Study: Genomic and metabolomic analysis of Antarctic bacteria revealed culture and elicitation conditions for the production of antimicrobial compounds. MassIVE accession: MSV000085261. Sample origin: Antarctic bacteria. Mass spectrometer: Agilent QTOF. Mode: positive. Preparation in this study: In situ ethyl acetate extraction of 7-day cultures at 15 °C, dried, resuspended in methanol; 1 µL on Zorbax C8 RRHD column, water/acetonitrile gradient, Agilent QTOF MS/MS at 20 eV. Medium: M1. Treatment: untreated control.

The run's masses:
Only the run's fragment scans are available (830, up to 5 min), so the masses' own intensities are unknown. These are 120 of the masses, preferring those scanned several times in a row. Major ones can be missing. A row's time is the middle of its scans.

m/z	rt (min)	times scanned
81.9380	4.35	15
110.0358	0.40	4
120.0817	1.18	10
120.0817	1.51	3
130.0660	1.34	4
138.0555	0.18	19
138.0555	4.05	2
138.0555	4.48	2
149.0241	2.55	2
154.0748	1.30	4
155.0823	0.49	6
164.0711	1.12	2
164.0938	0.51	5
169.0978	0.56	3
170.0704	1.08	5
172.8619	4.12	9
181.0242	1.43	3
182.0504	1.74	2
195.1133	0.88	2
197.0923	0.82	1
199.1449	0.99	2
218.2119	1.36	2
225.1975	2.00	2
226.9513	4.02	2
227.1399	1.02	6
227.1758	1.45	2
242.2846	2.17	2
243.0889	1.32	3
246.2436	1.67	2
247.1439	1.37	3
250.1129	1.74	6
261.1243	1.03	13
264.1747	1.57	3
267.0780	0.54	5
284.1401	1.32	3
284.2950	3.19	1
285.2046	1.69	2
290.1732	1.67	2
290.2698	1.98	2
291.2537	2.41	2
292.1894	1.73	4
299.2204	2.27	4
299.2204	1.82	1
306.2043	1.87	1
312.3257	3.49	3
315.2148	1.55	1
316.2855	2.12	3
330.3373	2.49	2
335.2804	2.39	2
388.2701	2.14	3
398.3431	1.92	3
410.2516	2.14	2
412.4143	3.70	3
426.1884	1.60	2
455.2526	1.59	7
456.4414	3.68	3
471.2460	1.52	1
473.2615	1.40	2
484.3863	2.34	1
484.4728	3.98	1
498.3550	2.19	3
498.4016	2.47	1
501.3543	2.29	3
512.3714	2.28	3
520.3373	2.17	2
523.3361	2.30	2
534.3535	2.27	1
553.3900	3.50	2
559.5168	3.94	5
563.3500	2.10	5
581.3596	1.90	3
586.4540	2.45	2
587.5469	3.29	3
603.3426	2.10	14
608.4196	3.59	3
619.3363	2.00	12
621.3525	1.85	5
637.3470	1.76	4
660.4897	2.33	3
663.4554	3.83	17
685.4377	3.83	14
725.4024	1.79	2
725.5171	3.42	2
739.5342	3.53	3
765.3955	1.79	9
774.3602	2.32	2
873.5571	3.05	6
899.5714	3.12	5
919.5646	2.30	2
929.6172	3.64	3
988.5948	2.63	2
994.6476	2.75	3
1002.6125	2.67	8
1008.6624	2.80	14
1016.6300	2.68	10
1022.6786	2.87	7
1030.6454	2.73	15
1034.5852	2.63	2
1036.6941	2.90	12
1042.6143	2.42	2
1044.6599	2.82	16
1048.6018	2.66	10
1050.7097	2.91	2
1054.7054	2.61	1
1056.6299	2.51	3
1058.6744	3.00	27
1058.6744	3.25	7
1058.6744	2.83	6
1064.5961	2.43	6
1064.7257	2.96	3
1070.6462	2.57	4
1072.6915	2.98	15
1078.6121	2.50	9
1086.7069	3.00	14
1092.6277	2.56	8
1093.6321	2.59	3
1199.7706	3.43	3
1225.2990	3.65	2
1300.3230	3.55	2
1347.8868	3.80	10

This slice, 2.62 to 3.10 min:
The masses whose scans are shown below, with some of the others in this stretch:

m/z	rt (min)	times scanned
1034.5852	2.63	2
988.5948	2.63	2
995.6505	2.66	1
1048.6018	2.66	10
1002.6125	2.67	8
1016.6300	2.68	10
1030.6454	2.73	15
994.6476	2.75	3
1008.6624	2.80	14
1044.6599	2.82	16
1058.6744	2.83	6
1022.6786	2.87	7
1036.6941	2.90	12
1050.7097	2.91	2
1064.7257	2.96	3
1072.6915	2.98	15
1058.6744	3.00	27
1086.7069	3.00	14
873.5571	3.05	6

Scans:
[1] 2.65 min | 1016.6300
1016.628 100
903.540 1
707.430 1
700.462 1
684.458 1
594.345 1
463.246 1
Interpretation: C50H87N7NaO13+; most likely C50H87N7O13 as [M+Na]+. No structure assigned. This scan alone may not settle the call. Confidence 0.72.

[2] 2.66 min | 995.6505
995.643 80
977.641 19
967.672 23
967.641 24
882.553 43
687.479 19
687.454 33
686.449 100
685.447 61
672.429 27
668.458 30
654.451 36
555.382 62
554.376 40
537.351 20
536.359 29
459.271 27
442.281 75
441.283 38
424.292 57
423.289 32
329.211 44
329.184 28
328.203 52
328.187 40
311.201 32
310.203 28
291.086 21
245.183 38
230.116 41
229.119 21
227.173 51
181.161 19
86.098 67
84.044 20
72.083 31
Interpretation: Best ion formula, uncertain: C50H88N7O13+. The selected precursor is its M+1 isotope peak. Confidence 0.70.

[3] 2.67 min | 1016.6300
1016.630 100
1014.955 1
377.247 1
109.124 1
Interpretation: Best ion formula, uncertain: C50H87N7NaO13+. This scan alone may not settle the call.

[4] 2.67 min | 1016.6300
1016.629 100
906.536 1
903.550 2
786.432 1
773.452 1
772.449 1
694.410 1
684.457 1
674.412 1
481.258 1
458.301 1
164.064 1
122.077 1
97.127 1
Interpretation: C50H87N7NaO13+; most likely C50H87N7O13 as [M+Na]+. No structure assigned. This scan alone may not settle the call. Confidence 0.74.
Chance of each structure for C50H87N7O13 [M+Na]+: Lipopeptide NO, CC(C)CCCCCCC1CC(=O)NC(CCC(=O)O)C(=O)NC(CC(C)C)C(=O)NC(CC(C)C)C(=O)NC(C(C)C)C(=O)NC(CC(=O)O)C(=O)NC(CC(C)C)C(=O)NC(CC(C)C)C(=O)O1 0.33 | CCCCCCCCCC1CC(=O)NC(CCC(=O)O)C(=O)NC(CC(C)C)C(=O)NC(CC(C)C)C(=O)NC(C(C)C)C(=O)NC(CC(=O)O)C(=O)NC(CC(C)C)C(=O)NC(CC(C)C)C(=O)O1 0.13 | something else 0.54

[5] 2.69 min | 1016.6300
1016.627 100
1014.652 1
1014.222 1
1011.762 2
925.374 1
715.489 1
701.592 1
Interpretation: Best ion formula, uncertain: C50H87N7NaO13+. This scan alone may not settle the call.

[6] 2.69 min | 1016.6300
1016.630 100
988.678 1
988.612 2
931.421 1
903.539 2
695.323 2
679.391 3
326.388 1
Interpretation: Best ion formula, uncertain: C50H87N7NaO13+. This scan alone may not settle the call. Confidence 0.71.
Chance of each structure for C50H87N7O13 [M+Na]+: Lipopeptide NO, CC(C)CCCCCCC1CC(=O)NC(CCC(=O)O)C(=O)NC(CC(C)C)C(=O)NC(CC(C)C)C(=O)NC(C(C)C)C(=O)NC(CC(=O)O)C(=O)NC(CC(C)C)C(=O)NC(CC(C)C)C(=O)O1 0.29 | CCCCCCCCCC1CC(=O)NC(CCC(=O)O)C(=O)NC(CC(C)C)C(=O)NC(CC(C)C)C(=O)NC(C(C)C)C(=O)NC(CC(=O)O)C(=O)NC(CC(C)C)C(=O)NC(CC(C)C)C(=O)O1 0.11 | something else 0.60

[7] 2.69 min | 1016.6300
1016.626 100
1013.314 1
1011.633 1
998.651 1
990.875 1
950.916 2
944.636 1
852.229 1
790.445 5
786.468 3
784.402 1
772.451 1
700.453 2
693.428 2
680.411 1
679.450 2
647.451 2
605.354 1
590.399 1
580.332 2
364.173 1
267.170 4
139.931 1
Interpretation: C50H87N7NaO13+; most likely C50H87N7O13 as [M+Na]+. No structure assigned. This scan alone may not settle the call. Confidence 0.72.

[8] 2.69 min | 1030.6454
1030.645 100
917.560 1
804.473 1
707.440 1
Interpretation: Tentatively Surfactin A, CC(C)CCCCCCCC1CC(=O)NC(CCC(=O)O)C(=O)NC(CC(C)C)C(=O)NC(CC(C)C)C(=O)NC(C(C)C)C(=O)NC(CC(=O)O)C(=O)NC(CC(C)C)C(=O)NC(CC(C)C)C(=O)O1 or a related isomer (C51H89N7O13, [M+Na]+). This scan alone may not settle the call. Confidence 0.53.

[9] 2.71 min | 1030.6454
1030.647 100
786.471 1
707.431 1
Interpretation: Tentatively Surfactin A, CC(C)CCCCCCCC1CC(=O)NC(CCC(=O)O)C(=O)NC(CC(C)C)C(=O)NC(CC(C)C)C(=O)NC(C(C)C)C(=O)NC(CC(=O)O)C(=O)NC(CC(C)C)C(=O)NC(CC(C)C)C(=O)O1 or a related isomer (C51H89N7O13, [M+Na]+). This scan alone may not settle the call. Confidence 0.53.

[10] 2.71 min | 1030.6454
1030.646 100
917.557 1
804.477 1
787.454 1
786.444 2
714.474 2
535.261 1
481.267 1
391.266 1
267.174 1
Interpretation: Tentatively Surfactin A, CC(C)CCCCCCCC1CC(=O)NC(CCC(=O)O)C(=O)NC(CC(C)C)C(=O)NC(CC(C)C)C(=O)NC(C(C)C)C(=O)NC(CC(=O)O)C(=O)NC(CC(C)C)C(=O)NC(CC(C)C)C(=O)O1 or a related isomer (C51H89N7O13, [M+Na]+). This scan alone may not settle the call. Confidence 0.52.

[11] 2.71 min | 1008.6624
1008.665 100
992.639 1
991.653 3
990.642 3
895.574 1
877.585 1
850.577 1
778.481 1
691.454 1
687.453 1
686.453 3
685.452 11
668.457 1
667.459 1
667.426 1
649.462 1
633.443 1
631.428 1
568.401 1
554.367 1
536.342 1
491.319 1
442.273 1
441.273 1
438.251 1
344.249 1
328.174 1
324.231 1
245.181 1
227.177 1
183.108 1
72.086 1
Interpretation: Comes out with scan 8, and together they fit one molecule, C51H89N7O13, as [M+Na]+ there and [M+H]+ here. The ion is then C51H90N7O13+.
Annotated peaks: m/z 1008.665 C51H90N7O13+ precursor | m/z 990.642 C51H88N7O12+ loss of H2O | m/z 324.231 C22H30NO+ | m/z 227.177 C17H23+ | m/z 183.108 C4H15N4O4+
Chance of each structure for C51H89N7O13 [M+H]+: Surfactin A, CC(C)CCCCCCCC1CC(=O)NC(CCC(=O)O)C(=O)NC(CC(C)C)C(=O)NC(CC(C)C)C(=O)NC(C(C)C)C(=O)NC(CC(=O)O)C(=O)NC(CC(C)C)C(=O)NC(CC(C)C)C(=O)O1 0.14 | something else 0.86

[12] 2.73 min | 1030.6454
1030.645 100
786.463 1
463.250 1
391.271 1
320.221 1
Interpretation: Tentatively Surfactin A, CC(C)CCCCCCCC1CC(=O)NC(CCC(=O)O)C(=O)NC(CC(C)C)C(=O)NC(CC(C)C)C(=O)NC(C(C)C)C(=O)NC(CC(=O)O)C(=O)NC(CC(C)C)C(=O)NC(CC(C)C)C(=O)O1 or a related isomer (C51H89N7O13, [M+Na]+). This scan alone may not settle the call. Confidence 0.52.

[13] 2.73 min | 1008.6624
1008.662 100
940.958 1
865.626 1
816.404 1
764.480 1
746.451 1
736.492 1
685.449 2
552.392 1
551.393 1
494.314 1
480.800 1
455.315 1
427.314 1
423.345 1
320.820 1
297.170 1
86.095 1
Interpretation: Elutes with scan 8, and the two masses fit one molecule, C51H89N7O13, as [M+Na]+ there and [M+H]+ here. So this ion is probably C51H90N7O13+.
Annotated peaks: m/z 1008.662 C51H90N7O13+ precursor | m/z 86.095 C5H12N+

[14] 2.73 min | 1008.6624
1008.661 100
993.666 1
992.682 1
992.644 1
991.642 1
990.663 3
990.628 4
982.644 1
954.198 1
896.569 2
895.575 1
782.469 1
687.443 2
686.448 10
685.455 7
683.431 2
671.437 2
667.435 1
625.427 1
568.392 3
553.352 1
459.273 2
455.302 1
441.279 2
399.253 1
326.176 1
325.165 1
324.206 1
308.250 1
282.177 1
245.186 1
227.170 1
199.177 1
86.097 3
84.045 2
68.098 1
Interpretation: Appears at about the same time as scan 8, and together they fit one molecule, C51H89N7O13, as [M+Na]+ there and [M+H]+ here. The ion is then C51H90N7O13+.
Annotated peaks: m/z 1008.661 C51H90N7O13+ precursor | m/z 982.644 C49H88N7O13+ loss of C2H2 | m/z 324.206 C20H26N3O+ | m/z 282.177 C9H24N5O5+ | m/z 245.186 C12H25N2O3+ | m/z 86.097 C5H12N+ | m/z 84.045 C4H6NO+
Chance of each structure for C51H89N7O13 [M+H]+: Surfactin A, CC(C)CCCCCCCC1CC(=O)NC(CCC(=O)O)C(=O)NC(CC(C)C)C(=O)NC(CC(C)C)C(=O)NC(C(C)C)C(=O)NC(CC(=O)O)C(=O)NC(CC(C)C)C(=O)NC(CC(C)C)C(=O)O1 0.21 | CCC(C)CCCCCCC1CC(=O)NC(CCC(=O)O)C(=O)NC(CC(C)C)C(=O)NC(CC(C)C)C(=O)NC(C(C)C)C(=O)NC(CC(=O)O)C(=O)NC(CC(C)C)C(=O)NC(CC(C)C)C(=O)O1 0.04 | something else 0.75

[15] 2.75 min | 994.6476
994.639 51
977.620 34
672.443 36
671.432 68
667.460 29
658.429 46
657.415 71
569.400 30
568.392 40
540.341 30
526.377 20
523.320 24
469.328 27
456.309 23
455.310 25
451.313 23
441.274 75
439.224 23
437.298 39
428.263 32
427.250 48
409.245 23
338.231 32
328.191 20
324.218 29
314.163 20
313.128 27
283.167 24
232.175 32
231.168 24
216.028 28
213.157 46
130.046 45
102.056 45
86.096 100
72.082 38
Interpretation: Comes out with scan 1, and together they fit one molecule, C50H87N7O13, as [M+Na]+ there and [M+H]+ here. That would make the ion C50H88N7O13+.
Annotated peaks: m/z 994.639 C50H88N7O13+ precursor | m/z 977.620 C50H85N6O13+ loss of NH3 | m/z 232.175 C9H22N5O2+ | m/z 231.168 C11H23N2O3+ | m/z 86.096 C5H12N+ | m/z 72.082 C4H10N+
Chance of each structure for C50H87N7O13 [M+H]+: CCCCCCCCCC1CC(=O)NC(CCC(=O)O)C(=O)NC(CC(C)C)C(=O)NC(CC(C)C)C(=O)NC(C(C)C)C(=O)NC(CC(=O)O)C(=O)NC(CC(C)C)C(=O)NC(CC(C)C)C(=O)O1 0.13 | Lipopeptide NO, CC(C)CCCCCCC1CC(=O)NC(CCC(=O)O)C(=O)NC(CC(C)C)C(=O)NC(CC(C)C)C(=O)NC(C(C)C)C(=O)NC(CC(=O)O)C(=O)NC(CC(C)C)C(=O)NC(CC(C)C)C(=O)O1 0.08 | something else 0.79

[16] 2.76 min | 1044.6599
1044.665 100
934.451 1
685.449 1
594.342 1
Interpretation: Tentatively Surfactin B, CC(C)CCCCCCCCC1CC(=O)NC(CCC(=O)O)C(=O)NC(CC(C)C)C(=O)NC(CC(C)C)C(=O)NC(C(C)C)C(=O)NC(CC(=O)O)C(=O)NC(CC(C)C)C(=O)NC(CC(C)C)C(=O)O1 or a related isomer (C52H91N7O13, [M+Na]+). This scan alone may not settle the call. Confidence 0.67.
Chance of each structure for C52H91N7O13 [M+Na]+: Surfactin B, CC(C)CCCCCCCCC1CC(=O)NC(CCC(=O)O)C(=O)NC(CC(C)C)C(=O)NC(CC(C)C)C(=O)NC(C(C)C)C(=O)NC(CC(=O)O)C(=O)NC(CC(C)C)C(=O)NC(CC(C)C)C(=O)O1 0.11 | Surfactin, CCCCCCCCCCCC1CC(=O)NC(CCC(=O)O)C(=O)NC(CC(C)C)C(=O)NC(CC(C)C)C(=O)NC(C(C)C)C(=O)NC(CC(=O)O)C(=O)NC(CC(C)C)C(=O)NC(CC(C)C)C(=O)O1 0.06 | something else 0.83

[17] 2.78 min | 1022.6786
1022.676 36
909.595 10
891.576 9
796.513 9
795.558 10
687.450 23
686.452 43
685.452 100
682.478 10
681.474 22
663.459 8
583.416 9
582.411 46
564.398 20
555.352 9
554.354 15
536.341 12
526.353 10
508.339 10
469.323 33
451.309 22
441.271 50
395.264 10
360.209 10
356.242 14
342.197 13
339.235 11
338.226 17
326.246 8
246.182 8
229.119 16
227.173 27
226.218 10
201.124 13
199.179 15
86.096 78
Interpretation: Elutes with scan 16, and together they fit one molecule, C52H91N7O13, as [M+Na]+ there and [M+H]+ here. [M+H]+ of C52H91N7O13: Surfactin B, CC(C)CCCCCCCCC1CC(=O)NC(CCC(=O)O)C(=O)NC(CC(C)C)C(=O)NC(CC(C)C)C(=O)NC(C(C)C)C(=O)NC(CC(=O)O)C(=O)NC(CC(C)C)C(=O)NC(CC(C)C)C(=O)O1, or an isomer much like it. Confidence 0.91. Class: Peptidomimetics.
Annotated peaks: m/z 1022.676 C52H92N7O13+ precursor | m/z 326.246 C22H32NO+ | m/z 226.218 C14H28NO+ | m/z 201.124 C9H17N2O3+ | m/z 86.096 C5H12N+
Chance of each structure for C52H91N7O13 [M+H]+: Surfactin B, CC(C)CCCCCCCCC1CC(=O)NC(CCC(=O)O)C(=O)NC(CC(C)C)C(=O)NC(CC(C)C)C(=O)NC(C(C)C)C(=O)NC(CC(=O)O)C(=O)NC(CC(C)C)C(=O)NC(CC(C)C)C(=O)O1 0.20 | CCC(C)C1NC(=O)C(CC(C)C)NC(=O)C(CC(=O)O)NC(=O)C(C(C)C)NC(=O)C(CC(C)C)NC(=O)C(CC(C)C)NC(=O)C(CCC(=O)O)NC(=O)CC(CCCCCCCCC(C)C)OC1=O 0.14 | Surfactin, CCCCCCCCCCCC1CC(=O)NC(CCC(=O)O)C(=O)NC(CC(C)C)C(=O)NC(CC(C)C)C(=O)NC(C(C)C)C(=O)NC(CC(=O)O)C(=O)NC(CC(C)C)C(=O)NC(CC(C)C)C(=O)O1 0.06 | COC(=O)CC1NC(=O)C(C(C)C)NC(=O)C(CC(C)C)NC(=O)C(CC(C)C)NC(=O)C(CCC(=O)O)NC(=O)CC(CCCCCCCCC(C)C)OC(=O)C(C(C)C)NC(=O)C(CC(C)C)NC1=O 0.04 | CCC(C)CCCCCCCC1CC(=O)NC(CCC(=O)O)C(=O)NC(CC(C)C)C(=O)NC(CC(C)C)C(=O)NC(C(C)C)C(=O)NC(CC(=O)O)C(=O)NC(CC(C)C)C(=O)NC(CC(C)C)C(=O)O1 0.03 | something else 0.53

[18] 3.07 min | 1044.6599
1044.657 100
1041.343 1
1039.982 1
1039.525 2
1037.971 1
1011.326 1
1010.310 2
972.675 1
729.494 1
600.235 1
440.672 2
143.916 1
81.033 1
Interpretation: This mass peaks at the same time as that of scan 17, and together they fit one molecule, C52H91N7O13, as [M+H]+ there and [M+Na]+ here. The ion is then C52H91N7NaO13+.

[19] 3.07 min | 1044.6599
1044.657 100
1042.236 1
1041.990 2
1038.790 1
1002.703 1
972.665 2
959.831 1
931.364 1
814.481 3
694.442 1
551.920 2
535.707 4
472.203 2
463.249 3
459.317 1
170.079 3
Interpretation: This mass peaks at the same time as that of scan 17, and together they fit one molecule, C52H91N7O13, as [M+H]+ there and [M+Na]+ here. That would make the ion C52H91N7NaO13+.

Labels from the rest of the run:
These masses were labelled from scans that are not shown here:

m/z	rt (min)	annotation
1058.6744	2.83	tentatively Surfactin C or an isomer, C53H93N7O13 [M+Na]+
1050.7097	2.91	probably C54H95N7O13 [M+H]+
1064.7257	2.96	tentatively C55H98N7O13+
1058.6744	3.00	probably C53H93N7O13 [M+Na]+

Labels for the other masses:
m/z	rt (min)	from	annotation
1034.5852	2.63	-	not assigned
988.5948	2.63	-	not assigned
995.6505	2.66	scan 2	perhaps an isotope peak of C50H88N7O13+
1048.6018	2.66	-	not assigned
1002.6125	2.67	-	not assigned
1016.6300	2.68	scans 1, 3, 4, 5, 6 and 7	probably C50H87N7O13 [M+Na]+
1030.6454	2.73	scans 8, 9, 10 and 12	tentatively Surfactin A or an isomer, C51H89N7O13 [M+Na]+
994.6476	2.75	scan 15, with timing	probably [M+H]+ of the molecule that gives 1016.6300 (C50H87N7O13)
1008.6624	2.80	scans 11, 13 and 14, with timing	probably [M+H]+ of the molecule that gives 1030.6454 (tentatively Surfactin A or an isomer)
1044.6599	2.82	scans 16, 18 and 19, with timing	probably [M+Na]+ of the molecule that gives 1022.6786 (Surfactin B or an isomer)
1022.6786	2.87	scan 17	Surfactin B or an isomer, C52H91N7O13 [M+H]+
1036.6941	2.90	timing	probably [M+H]+ of the molecule that gives 1058.6744 (tentatively Surfactin C or an isomer)
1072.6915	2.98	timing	probably [M+Na]+ of the molecule that gives 1050.7097 (C54H95N7O13)
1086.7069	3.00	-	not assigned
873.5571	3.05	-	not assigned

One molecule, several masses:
- At 2.68 min, 2 masses probably come from one molecule, C50H87N7O13: 1016.6300 [M+Na]+ and 994.6476 [M+H]+.
- At 2.73 min, 2 masses probably come from one molecule, tentatively Surfactin A or an isomer (C51H89N7O13): 1030.6454 [M+Na]+ and 1008.6624 [M+H]+.
- At 2.83 min, 2 masses probably come from one molecule, tentatively Surfactin C or an isomer (C53H93N7O13): 1058.6744 [M+Na]+ and 1036.6941 [M+H]+.
- At 2.87 min, 2 masses probably come from one molecule, Surfactin B or an isomer (C52H91N7O13): 1022.6786 [M+H]+ and 1044.6599 [M+Na]+.
- At 2.91 min, 2 masses probably come from one molecule, C54H95N7O13: 1050.7097 [M+H]+ and 1072.6915 [M+Na]+.